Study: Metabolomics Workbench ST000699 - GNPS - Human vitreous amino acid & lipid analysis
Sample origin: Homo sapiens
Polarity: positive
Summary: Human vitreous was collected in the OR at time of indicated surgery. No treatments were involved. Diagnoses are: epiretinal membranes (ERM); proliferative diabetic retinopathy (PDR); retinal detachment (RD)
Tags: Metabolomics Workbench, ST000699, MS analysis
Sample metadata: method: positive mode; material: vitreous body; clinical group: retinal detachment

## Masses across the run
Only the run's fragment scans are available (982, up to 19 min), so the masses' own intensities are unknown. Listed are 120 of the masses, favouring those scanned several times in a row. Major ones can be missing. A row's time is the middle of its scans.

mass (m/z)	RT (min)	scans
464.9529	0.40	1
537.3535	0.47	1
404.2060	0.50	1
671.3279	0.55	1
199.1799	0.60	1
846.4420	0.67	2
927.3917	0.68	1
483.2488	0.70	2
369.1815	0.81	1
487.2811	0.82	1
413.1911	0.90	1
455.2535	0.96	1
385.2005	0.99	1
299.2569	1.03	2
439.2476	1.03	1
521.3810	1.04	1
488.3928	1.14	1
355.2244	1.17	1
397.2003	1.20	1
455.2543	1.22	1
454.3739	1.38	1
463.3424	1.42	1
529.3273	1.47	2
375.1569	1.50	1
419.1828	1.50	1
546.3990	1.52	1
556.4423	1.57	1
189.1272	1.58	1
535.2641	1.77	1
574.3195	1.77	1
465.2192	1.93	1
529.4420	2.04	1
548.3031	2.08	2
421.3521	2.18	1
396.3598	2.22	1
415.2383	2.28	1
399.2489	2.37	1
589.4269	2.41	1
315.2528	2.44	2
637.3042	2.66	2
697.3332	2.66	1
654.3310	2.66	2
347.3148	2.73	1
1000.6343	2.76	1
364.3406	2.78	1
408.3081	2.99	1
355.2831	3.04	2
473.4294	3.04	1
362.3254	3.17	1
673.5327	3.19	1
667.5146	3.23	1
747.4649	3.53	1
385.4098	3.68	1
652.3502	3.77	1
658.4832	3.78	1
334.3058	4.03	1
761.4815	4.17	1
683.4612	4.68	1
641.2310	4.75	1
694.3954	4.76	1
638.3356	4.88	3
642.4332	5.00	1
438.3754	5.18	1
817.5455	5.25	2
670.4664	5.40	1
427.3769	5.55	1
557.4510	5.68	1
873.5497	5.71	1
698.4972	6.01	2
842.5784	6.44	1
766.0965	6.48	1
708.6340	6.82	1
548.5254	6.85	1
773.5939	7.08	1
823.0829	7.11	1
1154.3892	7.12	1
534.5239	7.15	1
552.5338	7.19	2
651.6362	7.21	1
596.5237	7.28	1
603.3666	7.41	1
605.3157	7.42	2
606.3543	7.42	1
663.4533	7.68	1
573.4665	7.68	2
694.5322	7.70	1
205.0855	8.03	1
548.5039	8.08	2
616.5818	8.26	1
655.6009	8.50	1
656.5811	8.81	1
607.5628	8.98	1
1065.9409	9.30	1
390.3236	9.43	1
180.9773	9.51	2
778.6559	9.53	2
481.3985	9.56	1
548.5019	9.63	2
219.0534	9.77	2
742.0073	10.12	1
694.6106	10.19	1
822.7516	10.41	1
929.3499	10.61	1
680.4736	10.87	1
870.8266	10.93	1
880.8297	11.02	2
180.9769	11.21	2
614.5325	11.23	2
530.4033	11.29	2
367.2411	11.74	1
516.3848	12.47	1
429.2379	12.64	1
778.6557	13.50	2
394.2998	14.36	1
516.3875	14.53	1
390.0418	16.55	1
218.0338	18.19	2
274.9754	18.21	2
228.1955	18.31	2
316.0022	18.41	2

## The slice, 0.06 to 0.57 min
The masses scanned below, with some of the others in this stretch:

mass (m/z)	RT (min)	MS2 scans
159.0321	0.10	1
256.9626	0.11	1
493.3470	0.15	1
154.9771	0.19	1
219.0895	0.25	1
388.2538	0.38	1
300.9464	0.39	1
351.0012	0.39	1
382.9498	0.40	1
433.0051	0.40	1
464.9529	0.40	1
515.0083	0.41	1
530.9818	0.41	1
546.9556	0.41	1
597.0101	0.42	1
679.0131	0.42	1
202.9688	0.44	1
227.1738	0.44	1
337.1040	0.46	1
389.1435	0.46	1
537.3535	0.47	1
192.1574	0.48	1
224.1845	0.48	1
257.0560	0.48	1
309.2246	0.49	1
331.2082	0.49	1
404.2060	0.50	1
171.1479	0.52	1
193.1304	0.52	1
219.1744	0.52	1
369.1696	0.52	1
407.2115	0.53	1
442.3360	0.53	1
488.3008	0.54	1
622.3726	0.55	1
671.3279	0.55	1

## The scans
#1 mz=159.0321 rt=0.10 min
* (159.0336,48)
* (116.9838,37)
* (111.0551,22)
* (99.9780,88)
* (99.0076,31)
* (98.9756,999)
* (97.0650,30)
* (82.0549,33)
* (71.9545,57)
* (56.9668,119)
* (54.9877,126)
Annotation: Likely inorganic or metal-containing ion.

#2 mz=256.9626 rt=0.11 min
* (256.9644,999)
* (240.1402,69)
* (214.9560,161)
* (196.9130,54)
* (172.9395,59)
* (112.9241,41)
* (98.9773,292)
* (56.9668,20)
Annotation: Likely inorganic or metal-containing ion.

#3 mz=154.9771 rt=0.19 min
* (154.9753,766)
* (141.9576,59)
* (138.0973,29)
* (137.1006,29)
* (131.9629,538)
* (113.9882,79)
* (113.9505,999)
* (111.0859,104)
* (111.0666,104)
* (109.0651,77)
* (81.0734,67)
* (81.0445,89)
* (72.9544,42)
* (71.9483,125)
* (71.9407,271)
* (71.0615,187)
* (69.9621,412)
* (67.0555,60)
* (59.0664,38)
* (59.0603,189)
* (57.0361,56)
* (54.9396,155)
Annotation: Likely inorganic or metal-containing ion.

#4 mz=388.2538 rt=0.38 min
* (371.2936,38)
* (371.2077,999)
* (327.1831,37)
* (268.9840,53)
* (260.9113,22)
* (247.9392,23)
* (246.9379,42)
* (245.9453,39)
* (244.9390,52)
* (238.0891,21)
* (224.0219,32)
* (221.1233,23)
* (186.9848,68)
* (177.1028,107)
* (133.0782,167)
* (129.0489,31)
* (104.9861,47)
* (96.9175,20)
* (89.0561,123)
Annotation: Best ion formula, uncertain: C16H38NO9+. This scan alone may not settle the call. Much of the strong signal is not assigned to this ion.

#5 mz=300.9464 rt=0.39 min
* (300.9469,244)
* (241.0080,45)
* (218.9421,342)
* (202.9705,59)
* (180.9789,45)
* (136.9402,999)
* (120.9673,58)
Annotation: Likely inorganic or metal-containing ion.

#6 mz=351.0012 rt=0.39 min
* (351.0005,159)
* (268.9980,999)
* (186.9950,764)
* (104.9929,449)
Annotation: Probably not a sample metabolite as such: salt cluster ion, C8H12O8Na5+.

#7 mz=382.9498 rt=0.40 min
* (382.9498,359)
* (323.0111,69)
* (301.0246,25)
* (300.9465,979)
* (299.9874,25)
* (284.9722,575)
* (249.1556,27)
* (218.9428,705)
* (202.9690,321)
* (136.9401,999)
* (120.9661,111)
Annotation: Likely inorganic or metal-containing ion.

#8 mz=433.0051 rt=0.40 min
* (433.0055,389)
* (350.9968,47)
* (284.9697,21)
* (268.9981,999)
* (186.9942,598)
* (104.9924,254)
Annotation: Probably not a sample metabolite as such: salt cluster ion, C10H15O10Na6+.

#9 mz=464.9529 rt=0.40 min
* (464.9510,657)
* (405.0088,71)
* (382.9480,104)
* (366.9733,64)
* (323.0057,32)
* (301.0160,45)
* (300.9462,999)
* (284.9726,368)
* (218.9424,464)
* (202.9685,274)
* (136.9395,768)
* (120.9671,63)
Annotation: Likely inorganic or metal-containing ion.

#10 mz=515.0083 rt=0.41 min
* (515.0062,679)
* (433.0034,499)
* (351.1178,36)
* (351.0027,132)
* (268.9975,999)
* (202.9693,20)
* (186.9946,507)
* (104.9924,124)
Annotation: Probably not a sample metabolite as such: salt cluster ion, C12H18O12Na7+.

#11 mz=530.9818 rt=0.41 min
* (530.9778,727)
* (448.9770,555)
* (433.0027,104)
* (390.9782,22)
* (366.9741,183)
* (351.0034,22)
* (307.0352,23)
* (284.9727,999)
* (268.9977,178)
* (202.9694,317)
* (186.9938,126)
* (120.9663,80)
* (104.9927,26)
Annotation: Likely inorganic or metal-containing ion.

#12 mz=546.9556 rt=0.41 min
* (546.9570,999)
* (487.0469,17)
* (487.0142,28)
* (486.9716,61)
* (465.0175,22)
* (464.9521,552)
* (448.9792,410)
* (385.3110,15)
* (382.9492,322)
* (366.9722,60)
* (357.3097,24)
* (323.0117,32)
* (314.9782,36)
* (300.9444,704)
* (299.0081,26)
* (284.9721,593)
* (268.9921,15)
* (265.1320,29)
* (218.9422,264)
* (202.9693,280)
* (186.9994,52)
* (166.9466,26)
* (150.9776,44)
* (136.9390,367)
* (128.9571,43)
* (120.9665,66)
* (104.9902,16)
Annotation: Likely inorganic or metal-containing ion.

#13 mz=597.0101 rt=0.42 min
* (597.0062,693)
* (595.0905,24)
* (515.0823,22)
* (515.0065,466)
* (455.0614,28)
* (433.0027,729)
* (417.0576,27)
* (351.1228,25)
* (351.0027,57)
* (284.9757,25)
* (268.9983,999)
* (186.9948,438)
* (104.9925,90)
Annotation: Probably not a sample metabolite as such: salt cluster ion, C14H21O14Na8+.

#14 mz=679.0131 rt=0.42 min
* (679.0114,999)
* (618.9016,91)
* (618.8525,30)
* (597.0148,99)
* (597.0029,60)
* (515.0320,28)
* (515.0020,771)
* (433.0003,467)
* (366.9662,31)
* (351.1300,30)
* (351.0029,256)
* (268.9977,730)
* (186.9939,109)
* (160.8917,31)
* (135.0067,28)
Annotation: Probably not a sample metabolite as such: salt cluster ion, C16H24O16Na9+.

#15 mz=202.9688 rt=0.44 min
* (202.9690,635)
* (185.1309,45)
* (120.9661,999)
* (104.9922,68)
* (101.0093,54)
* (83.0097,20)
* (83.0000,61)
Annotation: Probably not a sample metabolite as such: salt cluster ion, C4H6O4Na2K+.

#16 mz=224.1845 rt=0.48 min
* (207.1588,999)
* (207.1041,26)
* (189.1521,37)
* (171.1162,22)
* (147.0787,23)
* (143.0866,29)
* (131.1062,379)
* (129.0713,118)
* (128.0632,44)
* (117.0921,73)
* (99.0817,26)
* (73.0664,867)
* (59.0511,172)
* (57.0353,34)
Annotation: Likely formula C10H22O4 ([M+NH4]+, ion C10H26NO4+). Likely class: Organooxygen compounds. This scan alone may not settle the call.
Structure candidates for C10H22O4 [M+NH4]+, most likely first: COCC(C)OCC(C)OCC(C)O 0.10 | 1-[1-(2-methoxypropoxy)propan-2-yloxy]propan-2-ol, COC(C)COCC(C)OCC(C)O 0.04 | 1-[2-(2-methoxypropoxy)propoxy]propan-2-ol, COC(C)COC(C)COCC(C)O 0.03 | other 0.83
Annotated peaks: 117.0921: C6H13O2+ | 131.1062: C7H15O2+ | 207.1588: C10H23O4+ (NH3 lost)

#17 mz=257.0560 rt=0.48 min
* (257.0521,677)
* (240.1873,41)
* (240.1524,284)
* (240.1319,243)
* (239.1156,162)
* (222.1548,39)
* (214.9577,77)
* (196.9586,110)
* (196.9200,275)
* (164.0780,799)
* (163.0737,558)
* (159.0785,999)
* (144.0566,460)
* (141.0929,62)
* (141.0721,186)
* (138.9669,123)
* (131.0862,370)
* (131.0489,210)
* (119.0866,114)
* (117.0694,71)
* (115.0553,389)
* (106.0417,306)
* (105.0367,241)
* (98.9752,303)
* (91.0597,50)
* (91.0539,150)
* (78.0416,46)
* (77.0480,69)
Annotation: Neutral losses: H3PO4 to 159.0785. By mass alone: 117.0694 C9H9+, 115.0553 C9H7+, 91.0539 C7H7+. No formula scored well. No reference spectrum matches.

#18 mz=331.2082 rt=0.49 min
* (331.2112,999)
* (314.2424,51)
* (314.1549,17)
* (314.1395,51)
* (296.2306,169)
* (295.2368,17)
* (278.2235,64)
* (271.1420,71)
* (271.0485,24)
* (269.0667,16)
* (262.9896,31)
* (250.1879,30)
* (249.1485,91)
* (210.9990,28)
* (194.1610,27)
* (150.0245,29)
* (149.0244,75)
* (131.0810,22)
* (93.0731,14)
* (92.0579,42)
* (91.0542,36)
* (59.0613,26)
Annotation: By mass alone: 131.0810 C5H11N2O2+, 91.0542 C7H7+, 59.0613 C2H7N2+. Possible markers: 91.0542 (benzyl or tropylium). No formula scored well. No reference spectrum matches.

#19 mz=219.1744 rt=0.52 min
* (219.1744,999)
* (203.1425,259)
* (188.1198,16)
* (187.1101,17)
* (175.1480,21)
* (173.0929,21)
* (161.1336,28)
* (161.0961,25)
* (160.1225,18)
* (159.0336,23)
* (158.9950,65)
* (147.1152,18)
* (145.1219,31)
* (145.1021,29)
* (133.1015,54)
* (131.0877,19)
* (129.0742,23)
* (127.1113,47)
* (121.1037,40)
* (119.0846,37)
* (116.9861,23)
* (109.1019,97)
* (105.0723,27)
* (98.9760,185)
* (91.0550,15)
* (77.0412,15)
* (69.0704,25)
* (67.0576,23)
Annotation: Likely formula C15H22O ([M+H]+, ion C15H23O+).
Structure candidates for C15H22O [M+H]+, most likely first: 3,5-Di-tert-butylbenzaldehyde, CC(C)(C)c1cc(C=O)cc(C(C)(C)C)c1 0.39 | other 0.61
Annotated peaks: 69.0704: C5H9+ (C10H14O lost) | 91.0550: C7H7+ (C8H16O lost) | 109.1019: C8H13+ (C7H10O lost) | 127.1113: C8H15O+ (C7H8 lost) | 133.1015: C10H13+ (C5H10O lost) | 145.1021: C11H13+ (C4H10O lost) | 161.0961: C11H13O+ (C4H10 lost) | 161.1336: C12H17+ (C3H6O lost) | 175.1480: C13H19+ (C2H4O lost) | 203.1425: C14H19O+ (CH4 lost) | 219.1744: C15H23O+ precursor

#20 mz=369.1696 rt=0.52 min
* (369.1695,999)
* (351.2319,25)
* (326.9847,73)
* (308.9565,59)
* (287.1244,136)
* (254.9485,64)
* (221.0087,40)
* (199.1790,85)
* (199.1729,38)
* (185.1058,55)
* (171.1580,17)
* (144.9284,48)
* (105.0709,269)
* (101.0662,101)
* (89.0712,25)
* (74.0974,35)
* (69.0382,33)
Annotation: Best ion formula, uncertain: C22H25O5+. Another ion of the same compound would help confirm this.

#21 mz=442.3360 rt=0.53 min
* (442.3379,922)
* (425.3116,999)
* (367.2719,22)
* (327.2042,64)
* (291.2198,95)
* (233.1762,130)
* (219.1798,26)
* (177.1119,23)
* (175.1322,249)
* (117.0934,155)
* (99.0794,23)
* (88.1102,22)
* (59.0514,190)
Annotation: [M+NH4]+ of C21H44O8; probably PPG (7), CC(O)COC(C)COC(C)COC(C)COC(C)COC(C)COC(C)CO or a near isomer. Likely class: Organooxygen compounds.
Structure candidates for C21H44O8 [M+NH4]+, most likely first: PPG (7), CC(O)COC(C)COC(C)COC(C)COC(C)COC(C)COC(C)CO 0.41 | CC(O)COCC(C)OCC(C)OCC(C)OCC(C)OCC(C)OCC(C)O 0.07 | OCCCOCCCOCCCOCCCOCCCOCCCOCCCO 0.06 | other 0.46
Annotated peaks: 175.1322: C9H19O3+ | 233.1762: C12H25O4+ | 425.3116: C21H45O8+ (NH3 lost) | 442.3379: C21H48NO8+ precursor

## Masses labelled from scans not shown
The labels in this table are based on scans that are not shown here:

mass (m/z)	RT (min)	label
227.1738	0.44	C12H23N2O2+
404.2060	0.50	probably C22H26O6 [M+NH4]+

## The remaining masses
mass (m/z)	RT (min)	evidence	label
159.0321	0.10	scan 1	probably an inorganic or metal-containing ion
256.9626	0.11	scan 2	probably an inorganic or metal-containing ion
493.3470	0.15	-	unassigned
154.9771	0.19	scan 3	probably an inorganic or metal-containing ion
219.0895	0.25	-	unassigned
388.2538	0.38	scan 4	tentatively C16H38NO9+ (the spectrum may be mixed)
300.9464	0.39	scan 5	probably an inorganic or metal-containing ion
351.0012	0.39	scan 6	probably a salt cluster ion
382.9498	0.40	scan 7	probably an inorganic or metal-containing ion
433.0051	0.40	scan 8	probably a salt cluster ion
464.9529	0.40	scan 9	probably an inorganic or metal-containing ion
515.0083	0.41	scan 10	probably a salt cluster ion
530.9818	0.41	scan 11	probably an inorganic or metal-containing ion
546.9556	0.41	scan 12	probably an inorganic or metal-containing ion
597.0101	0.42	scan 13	probably a salt cluster ion
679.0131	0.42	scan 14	probably a salt cluster ion
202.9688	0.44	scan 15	probably a salt cluster ion
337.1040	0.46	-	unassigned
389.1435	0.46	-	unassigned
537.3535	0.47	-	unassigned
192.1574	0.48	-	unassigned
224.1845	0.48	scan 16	probably C10H22O4 [M+NH4]+
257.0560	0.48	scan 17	unassigned
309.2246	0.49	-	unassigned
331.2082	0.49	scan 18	unassigned
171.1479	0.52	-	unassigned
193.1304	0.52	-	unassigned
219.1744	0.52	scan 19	probably C15H22O [M+H]+
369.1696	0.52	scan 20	tentatively C22H25O5+
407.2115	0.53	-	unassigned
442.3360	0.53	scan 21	likely PPG (7) or an isomer, C21H44O8 [M+NH4]+, usually a lab contaminant
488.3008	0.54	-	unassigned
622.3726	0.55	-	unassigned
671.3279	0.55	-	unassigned